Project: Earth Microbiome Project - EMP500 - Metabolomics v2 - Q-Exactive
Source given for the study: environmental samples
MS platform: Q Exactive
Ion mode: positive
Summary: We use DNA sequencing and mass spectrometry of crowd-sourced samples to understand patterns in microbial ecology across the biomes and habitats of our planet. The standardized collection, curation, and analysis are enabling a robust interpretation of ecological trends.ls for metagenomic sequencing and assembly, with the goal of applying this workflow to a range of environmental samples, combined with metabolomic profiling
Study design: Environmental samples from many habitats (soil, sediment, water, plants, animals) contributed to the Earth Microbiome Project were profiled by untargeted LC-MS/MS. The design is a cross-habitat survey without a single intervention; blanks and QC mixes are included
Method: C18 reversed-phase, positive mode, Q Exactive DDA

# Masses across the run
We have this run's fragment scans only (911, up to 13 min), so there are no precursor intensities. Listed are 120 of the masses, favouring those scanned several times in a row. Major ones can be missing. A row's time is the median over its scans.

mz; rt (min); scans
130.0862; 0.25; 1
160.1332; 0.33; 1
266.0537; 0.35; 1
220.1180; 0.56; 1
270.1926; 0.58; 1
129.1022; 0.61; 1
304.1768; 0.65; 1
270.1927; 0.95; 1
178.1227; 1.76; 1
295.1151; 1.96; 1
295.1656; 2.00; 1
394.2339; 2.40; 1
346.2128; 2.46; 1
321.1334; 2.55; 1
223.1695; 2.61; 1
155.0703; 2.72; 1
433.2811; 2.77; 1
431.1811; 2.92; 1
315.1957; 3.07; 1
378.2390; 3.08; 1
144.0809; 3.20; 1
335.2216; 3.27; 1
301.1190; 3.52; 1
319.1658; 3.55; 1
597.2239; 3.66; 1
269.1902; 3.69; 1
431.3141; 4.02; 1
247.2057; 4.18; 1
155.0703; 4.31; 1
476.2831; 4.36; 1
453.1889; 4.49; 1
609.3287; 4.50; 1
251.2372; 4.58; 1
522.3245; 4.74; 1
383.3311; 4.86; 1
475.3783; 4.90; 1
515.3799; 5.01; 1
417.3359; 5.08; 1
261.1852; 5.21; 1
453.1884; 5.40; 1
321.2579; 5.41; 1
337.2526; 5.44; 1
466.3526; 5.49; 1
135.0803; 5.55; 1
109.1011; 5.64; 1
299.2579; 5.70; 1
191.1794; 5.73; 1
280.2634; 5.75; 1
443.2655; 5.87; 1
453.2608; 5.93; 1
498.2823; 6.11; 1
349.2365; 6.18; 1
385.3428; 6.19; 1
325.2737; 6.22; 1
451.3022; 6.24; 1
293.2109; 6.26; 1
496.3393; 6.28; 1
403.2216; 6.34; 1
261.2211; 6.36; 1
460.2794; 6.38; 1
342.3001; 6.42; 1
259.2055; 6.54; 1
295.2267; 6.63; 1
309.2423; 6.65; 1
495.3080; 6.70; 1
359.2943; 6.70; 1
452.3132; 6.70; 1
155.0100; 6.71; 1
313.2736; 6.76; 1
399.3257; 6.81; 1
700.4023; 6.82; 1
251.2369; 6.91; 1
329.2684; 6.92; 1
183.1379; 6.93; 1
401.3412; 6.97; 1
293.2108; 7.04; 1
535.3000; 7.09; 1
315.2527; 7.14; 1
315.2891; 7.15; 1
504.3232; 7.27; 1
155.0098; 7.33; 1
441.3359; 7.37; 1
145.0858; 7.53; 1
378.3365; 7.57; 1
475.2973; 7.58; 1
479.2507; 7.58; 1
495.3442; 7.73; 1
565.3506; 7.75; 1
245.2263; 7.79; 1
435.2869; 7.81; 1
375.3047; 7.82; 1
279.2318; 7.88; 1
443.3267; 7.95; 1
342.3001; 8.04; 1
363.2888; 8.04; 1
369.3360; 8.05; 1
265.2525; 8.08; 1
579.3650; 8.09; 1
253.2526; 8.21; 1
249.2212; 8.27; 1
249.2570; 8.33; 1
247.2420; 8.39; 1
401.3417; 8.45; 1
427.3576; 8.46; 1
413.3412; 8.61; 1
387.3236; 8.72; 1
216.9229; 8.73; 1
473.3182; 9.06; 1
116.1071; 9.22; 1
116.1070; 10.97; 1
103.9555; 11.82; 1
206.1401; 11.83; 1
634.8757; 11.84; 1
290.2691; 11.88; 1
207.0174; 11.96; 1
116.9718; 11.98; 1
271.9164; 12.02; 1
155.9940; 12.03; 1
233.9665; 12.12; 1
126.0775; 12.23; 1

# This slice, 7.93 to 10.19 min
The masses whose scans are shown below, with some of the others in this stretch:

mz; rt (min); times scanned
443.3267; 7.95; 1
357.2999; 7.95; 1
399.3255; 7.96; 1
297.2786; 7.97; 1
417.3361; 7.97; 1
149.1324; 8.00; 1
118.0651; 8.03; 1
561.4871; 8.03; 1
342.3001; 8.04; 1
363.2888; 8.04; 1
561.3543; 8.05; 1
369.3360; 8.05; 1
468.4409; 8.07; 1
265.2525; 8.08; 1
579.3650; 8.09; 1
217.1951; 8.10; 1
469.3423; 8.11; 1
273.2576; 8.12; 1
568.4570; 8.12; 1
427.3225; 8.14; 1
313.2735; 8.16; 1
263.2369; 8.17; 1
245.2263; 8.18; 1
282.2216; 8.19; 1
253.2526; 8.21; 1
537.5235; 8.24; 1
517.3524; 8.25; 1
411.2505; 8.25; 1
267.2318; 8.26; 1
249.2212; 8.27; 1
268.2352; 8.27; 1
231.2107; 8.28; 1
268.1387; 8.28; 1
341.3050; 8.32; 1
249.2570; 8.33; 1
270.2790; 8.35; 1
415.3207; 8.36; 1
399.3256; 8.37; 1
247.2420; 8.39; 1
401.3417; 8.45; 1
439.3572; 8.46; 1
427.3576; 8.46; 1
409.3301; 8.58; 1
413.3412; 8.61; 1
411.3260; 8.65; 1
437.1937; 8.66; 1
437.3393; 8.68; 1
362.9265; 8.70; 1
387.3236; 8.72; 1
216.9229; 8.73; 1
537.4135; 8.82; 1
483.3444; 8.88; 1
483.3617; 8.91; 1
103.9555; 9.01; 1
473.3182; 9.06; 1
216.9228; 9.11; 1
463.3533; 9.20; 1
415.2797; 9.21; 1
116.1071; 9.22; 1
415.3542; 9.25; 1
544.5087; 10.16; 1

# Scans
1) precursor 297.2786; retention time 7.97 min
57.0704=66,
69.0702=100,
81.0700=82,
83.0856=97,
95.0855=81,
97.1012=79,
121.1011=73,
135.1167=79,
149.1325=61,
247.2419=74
A weak lead: FA 18:1 methyl ester, C19H36O2, [M+H]+. Confidence 0.65.
Fragment ions:
- 57.0704 = C4H9+
- 69.0702 = C5H9+
- 81.0700 = C6H9+
- 83.0856 = C6H11+
- 95.0855 = C7H11+
- 97.1012 = C7H13+
- 121.1011 = C9H13+
- 135.1167 = C10H15+
- 149.1325 = C11H17+
- 247.2419 = C18H31+

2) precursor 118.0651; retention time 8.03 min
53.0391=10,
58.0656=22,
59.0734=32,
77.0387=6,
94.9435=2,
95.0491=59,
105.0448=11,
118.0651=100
Composition C8H8N+; not identified further.

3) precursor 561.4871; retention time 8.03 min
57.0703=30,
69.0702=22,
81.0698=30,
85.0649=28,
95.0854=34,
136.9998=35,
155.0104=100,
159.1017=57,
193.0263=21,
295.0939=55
Tentative composition C36H65O4+. Confidence 0.54.
Fragment ions:
- 57.0703 = C4H9+
- 69.0702 = C5H9+
- 81.0698 = C6H9+
- 85.0649 = C5H9O+
- 95.0854 = C7H11+
- 159.1017 = C8H15O3+

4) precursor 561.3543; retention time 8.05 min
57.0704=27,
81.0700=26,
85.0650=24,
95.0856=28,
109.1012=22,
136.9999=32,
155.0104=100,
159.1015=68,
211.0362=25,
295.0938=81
Tentative composition C29H54O8P+. This ion alone may not settle the call. Confidence 0.74.
Fragment ions:
- 57.0704 = C4H9+
- 81.0700 = C6H9+
- 85.0650 = C5H9O+
- 95.0856 = C7H11+
- 109.1012 = C8H13+
- 136.9999 = C3H6O4P+
- 155.0104 = C3H8O5P+
- 159.1015 = C8H15O3+
- 211.0362 = C6H12O6P+
- 295.0938 = C11H20O7P+

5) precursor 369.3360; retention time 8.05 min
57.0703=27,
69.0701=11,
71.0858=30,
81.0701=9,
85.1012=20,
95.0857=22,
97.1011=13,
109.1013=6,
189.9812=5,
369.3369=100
Composition C23H45O3+; not identified further. Confidence 1.00.
Fragment ions:
- 57.0703 = C4H9+
- 69.0701 = C5H9+
- 71.0858 = C5H11+
- 81.0701 = C6H9+
- 85.1012 = C6H13+
- 95.0857 = C7H11+
- 97.1011 = C7H13+
- 109.1013 = C8H13+
- 369.3369 = precursor

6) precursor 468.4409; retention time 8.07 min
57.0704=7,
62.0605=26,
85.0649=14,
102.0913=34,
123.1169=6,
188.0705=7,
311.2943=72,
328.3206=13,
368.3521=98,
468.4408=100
Likely CCCCCCCCCCCCCCCCCC(=O)OCCN1C(C)(C)CC(O)CC1(C)C or a close isomer (C29H57NO3, [M+H]+). Confidence 0.72.
Fragment ions:
- 57.0704 = C4H9+
- 62.0605 = C2H8NO+
- 85.0649 = C5H9O+
- 102.0913 = C5H12NO+
- 123.1169 = C9H15+
- 311.2943 = C20H39O2+
- 328.3206 = C20H42NO2+
- 368.3521 = C23H46NO2+
- 468.4408 = precursor

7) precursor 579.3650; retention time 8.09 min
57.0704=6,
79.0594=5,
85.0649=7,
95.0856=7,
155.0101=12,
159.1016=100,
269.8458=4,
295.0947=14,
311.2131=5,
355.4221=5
Tentative composition C29H56O9P+.
Fragment ions:
- 57.0704 = C4H9+
- 85.0649 = C5H9O+
- 95.0856 = C7H11+
- 155.0101 = C3H8O5P+
- 159.1016 = C8H15O3+
- 295.0947 = C11H20O7P+

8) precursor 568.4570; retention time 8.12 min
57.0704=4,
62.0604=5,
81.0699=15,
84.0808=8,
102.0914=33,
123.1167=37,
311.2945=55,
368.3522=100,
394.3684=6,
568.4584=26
Composition C33H62NO6+; not identified further. Confidence 0.99. Likely class: Fatty Acyls.
Fragment ions:
- 57.0704 = C4H9+
- 62.0604 = C2H8NO+
- 81.0699 = C6H9+
- 84.0808 = C5H10N+
- 102.0914 = C5H12NO+
- 123.1167 = C9H15+
- 311.2945 = C20H39O2+
- 368.3522 = C23H46NO2+
- 394.3684 = C25H48NO2+
- 568.4584 = precursor

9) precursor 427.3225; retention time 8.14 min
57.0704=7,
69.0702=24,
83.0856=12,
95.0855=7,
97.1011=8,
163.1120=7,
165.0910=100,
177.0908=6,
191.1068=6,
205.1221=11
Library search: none. No confident formula. Small ions: 165.0910 C10H13O2+, 163.1120 C11H15O+, 97.1011 C7H13+, 95.0855 C7H11+, 83.0856 C6H11+, 69.0702 C5H9+, 57.0704 C4H9+.

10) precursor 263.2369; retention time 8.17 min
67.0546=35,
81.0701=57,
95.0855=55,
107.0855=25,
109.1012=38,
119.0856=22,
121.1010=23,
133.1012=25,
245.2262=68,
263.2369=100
Composition C18H31O+; not identified further. Confidence 1.00.
Fragment ions:
- 67.0546 = C5H7+
- 81.0701 = C6H9+
- 95.0855 = C7H11+
- 107.0855 = C8H11+
- 109.1012 = C8H13+
- 119.0856 = C9H11+
- 121.1010 = C9H13+
- 133.1012 = C10H13+
- 245.2262 = C18H29+
- 263.2369 = precursor

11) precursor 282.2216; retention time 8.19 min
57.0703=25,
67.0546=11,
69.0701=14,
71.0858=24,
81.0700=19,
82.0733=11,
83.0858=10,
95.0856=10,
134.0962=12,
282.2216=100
Tentative composition C20H28N+. Confidence 0.65.
Fragment ions:
- 57.0703 = C4H9+
- 67.0546 = C5H7+
- 69.0701 = C5H9+
- 71.0858 = C5H11+
- 81.0700 = C6H9+
- 83.0858 = C6H11+
- 95.0856 = C7H11+
- 134.0962 = C9H12N+
- 282.2216 = precursor

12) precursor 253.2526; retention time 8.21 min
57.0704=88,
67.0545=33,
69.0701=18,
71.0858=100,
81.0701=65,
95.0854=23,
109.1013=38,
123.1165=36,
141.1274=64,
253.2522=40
Composition C17H33O+; not identified further. Confidence 1.00.
Fragment ions:
- 57.0704 = C4H9+
- 67.0545 = C5H7+
- 69.0701 = C5H9+
- 71.0858 = C5H11+
- 81.0701 = C6H9+
- 95.0854 = C7H11+
- 109.1013 = C8H13+
- 123.1165 = C9H15+
- 141.1274 = C9H17O+
- 253.2522 = precursor

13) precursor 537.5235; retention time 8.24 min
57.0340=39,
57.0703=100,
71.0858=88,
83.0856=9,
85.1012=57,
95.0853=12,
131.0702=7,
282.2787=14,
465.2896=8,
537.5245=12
Tentative composition C35H69O3+. Confidence 0.60.
Fragment ions:
- 57.0340 = C3H5O+
- 57.0703 = C4H9+
- 71.0858 = C5H11+
- 83.0856 = C6H11+
- 85.1012 = C6H13+
- 95.0853 = C7H11+
- 131.0702 = C6H11O3+
- 537.5245 = precursor

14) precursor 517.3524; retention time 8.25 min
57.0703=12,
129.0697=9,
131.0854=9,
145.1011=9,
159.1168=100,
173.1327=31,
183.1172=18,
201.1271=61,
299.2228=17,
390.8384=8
Tentative composition C31H49O6+. Confidence 0.67.
Fragment ions:
- 57.0703 = C4H9+
- 129.0697 = C10H9+
- 131.0854 = C10H11+
- 145.1011 = C11H13+
- 159.1168 = C12H15+
- 173.1327 = C13H17+
- 183.1172 = C14H15+
- 201.1271 = C14H17O+

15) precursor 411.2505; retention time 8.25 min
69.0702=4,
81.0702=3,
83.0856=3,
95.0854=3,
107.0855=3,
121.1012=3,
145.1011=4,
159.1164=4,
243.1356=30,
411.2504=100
Tentative composition C24H36NaO4+. Confidence 0.64.
Fragment ions:
- 69.0702 = C5H9+
- 81.0702 = C6H9+
- 83.0856 = C6H11+
- 95.0854 = C7H11+
- 107.0855 = C8H11+
- 121.1012 = C9H13+
- 145.1011 = C11H13+
- 159.1164 = C12H15+
- 243.1356 = C14H20NaO2+
- 411.2504 = precursor

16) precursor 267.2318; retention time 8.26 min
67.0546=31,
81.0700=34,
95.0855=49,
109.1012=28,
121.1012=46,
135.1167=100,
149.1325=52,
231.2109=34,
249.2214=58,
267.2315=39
Composition C17H31O2+; not identified further. Confidence 1.00.
Fragment ions:
- 67.0546 = C5H7+
- 81.0700 = C6H9+
- 95.0855 = C7H11+
- 109.1012 = C8H13+
- 121.1012 = C9H13+
- 135.1167 = C10H15+
- 149.1325 = C11H17+
- 231.2109 = C17H27+
- 249.2214 = C17H29O+
- 267.2315 = precursor

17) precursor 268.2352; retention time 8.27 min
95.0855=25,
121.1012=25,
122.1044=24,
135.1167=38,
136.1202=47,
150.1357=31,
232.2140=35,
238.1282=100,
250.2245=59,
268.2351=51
Composition C17H31O2+; not identified further. What was isolated is the M+1 isotope of that ion.

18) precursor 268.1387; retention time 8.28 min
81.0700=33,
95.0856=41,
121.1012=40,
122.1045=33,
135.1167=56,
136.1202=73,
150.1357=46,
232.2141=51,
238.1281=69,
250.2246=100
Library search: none. No confident formula. Neutral losses: CH2O to 238.1281. Small ions: 81.0700 C6H9+.

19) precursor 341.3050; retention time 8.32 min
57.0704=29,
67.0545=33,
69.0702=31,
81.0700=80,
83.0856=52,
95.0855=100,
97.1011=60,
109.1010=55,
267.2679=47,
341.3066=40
Composition C21H41O3+; not identified further. Confidence 1.00.
Fragment ions:
- 57.0704 = C4H9+
- 67.0545 = C5H7+
- 69.0702 = C5H9+
- 81.0700 = C6H9+
- 83.0856 = C6H11+
- 95.0855 = C7H11+
- 97.1011 = C7H13+
- 109.1010 = C8H13+
- 267.2679 = C18H35O+
- 341.3066 = precursor

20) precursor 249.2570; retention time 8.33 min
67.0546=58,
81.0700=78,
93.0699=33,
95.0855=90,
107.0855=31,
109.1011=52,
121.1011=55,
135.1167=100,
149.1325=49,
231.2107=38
Composition C18H33+; not identified further. Confidence 1.00.
Fragment ions:
- 67.0546 = C5H7+
- 81.0700 = C6H9+
- 93.0699 = C7H9+
- 95.0855 = C7H11+
- 107.0855 = C8H11+
- 109.1011 = C8H13+
- 121.1011 = C9H13+
- 135.1167 = C10H15+
- 149.1325 = C11H17+

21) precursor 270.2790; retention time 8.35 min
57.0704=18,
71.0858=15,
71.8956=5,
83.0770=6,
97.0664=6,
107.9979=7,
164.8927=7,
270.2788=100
Composition C17H36NO+; not identified further. Confidence 0.98.
Fragment ions:
- 57.0704 = C4H9+
- 71.0858 = C5H11+
- 270.2788 = precursor

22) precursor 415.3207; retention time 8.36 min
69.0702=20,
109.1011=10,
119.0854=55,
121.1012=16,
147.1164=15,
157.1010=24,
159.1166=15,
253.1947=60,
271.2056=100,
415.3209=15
[M+H]+ of diosgenin (C27H42O3); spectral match. C12(CCC(C)CO1)OC1CC3C4CC=C5CC(O)CCC5(C)C4CCC3(C)C1C2C Regioisomers cannot be ruled out by MS2.
Fragment ions:
- 69.0702 = C5H9+
- 109.1011 = C8H13+
- 119.0854 = C9H11+
- 121.1012 = C9H13+
- 147.1164 = C11H15+
- 157.1010 = C12H13+
- 159.1166 = C12H15+
- 253.1947 = C19H25+
- 271.2056 = C19H27O+
- 415.3209 = precursor

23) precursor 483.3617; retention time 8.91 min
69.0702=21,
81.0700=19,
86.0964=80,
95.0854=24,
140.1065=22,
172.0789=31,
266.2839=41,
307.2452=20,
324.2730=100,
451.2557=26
Ion C27H51N2O3S+, likely [M+H]+ of C27H50N2O3S; structure open. Confidence 0.81. Likely class: Carboxylic acids and derivatives.
Fragment ions:
- 69.0702 = C5H9+
- 81.0700 = C6H9+
- 86.0964 = C5H12N+
- 95.0854 = C7H11+
- 140.1065 = C8H14NO+
- 172.0789 = C8H14NOS+
- 266.2839 = C18H36N+
- 307.2452 = C20H35S+

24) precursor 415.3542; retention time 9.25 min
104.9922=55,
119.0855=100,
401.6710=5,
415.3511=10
Composition C26H48NaO2+; not identified further. This ion alone may not settle the call. Confidence 0.95.
Fragment ions:
- 119.0855 = C9H11+
- 415.3511 = precursor

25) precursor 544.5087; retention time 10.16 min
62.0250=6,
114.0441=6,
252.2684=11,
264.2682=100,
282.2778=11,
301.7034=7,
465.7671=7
The fragments point to ceramide: Cer 18:1;O2/18:2, C36H67NO3, [M+H-H2O]+. Double-bond positions are not determined.
Fragment ions:
- 252.2684 = C17H34N+
- 264.2682 = C18H34N+

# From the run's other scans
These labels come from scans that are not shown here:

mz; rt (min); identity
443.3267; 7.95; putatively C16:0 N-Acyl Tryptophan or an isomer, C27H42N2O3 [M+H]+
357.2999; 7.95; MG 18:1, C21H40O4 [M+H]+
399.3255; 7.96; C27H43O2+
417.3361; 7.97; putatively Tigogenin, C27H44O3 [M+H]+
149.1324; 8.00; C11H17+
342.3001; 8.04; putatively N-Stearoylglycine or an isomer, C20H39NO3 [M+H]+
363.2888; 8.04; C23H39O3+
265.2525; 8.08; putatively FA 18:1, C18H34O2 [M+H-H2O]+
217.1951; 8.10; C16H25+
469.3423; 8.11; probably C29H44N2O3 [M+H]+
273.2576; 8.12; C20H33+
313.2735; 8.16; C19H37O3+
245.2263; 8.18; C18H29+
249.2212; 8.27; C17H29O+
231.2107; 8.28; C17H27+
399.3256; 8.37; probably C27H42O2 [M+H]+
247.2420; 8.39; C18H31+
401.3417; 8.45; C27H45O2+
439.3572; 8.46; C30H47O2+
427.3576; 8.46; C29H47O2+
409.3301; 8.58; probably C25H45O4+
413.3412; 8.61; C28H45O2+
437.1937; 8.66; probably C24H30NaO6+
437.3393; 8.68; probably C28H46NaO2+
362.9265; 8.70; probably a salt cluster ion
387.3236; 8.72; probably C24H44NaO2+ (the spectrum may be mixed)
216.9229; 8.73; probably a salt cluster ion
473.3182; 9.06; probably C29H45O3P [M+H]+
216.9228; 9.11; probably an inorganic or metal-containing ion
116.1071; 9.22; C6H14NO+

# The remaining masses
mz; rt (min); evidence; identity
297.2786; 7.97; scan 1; tentatively FA 18:1 methyl ester, C19H36O2 [M+H]+
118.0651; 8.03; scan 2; probably C8H8N+
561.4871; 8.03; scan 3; tentatively C36H65O4+
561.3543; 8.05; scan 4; tentatively C29H54O8P+
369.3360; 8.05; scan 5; C23H45O3+
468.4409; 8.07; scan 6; likely CCCCCCCCCCCCCCCCCC(=O)OCCN1C(C)(C)CC(O)CC1(C)C or an isomer, C29H57NO3 [M+H]+, usually a lab contaminant
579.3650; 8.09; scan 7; tentatively C29H56O9P+
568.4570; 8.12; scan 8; C33H62NO6+
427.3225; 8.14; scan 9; unknown
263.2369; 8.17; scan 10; C18H31O+
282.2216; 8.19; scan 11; tentatively C20H28N+
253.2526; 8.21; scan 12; C17H33O+
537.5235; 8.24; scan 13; tentatively C35H69O3+
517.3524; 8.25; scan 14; tentatively C31H49O6+
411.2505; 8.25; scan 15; tentatively C24H36NaO4+
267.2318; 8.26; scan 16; C17H31O2+
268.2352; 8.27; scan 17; perhaps an isotope peak of C17H31O2+
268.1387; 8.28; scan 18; unknown
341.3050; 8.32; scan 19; C21H41O3+
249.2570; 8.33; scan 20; C18H33+
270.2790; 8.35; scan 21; C17H36NO+
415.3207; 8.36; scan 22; putatively diosgenin, C27H42O3 [M+H]+
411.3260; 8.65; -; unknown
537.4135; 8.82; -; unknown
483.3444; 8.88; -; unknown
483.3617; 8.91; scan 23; probably C27H50N2O3S [M+H]+
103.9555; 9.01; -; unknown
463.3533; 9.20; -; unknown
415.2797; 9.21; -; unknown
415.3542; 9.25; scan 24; probably C26H48NaO2+
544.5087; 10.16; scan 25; Cer 18:1;O2/18:2, C36H67NO3 [M+H-H2O]+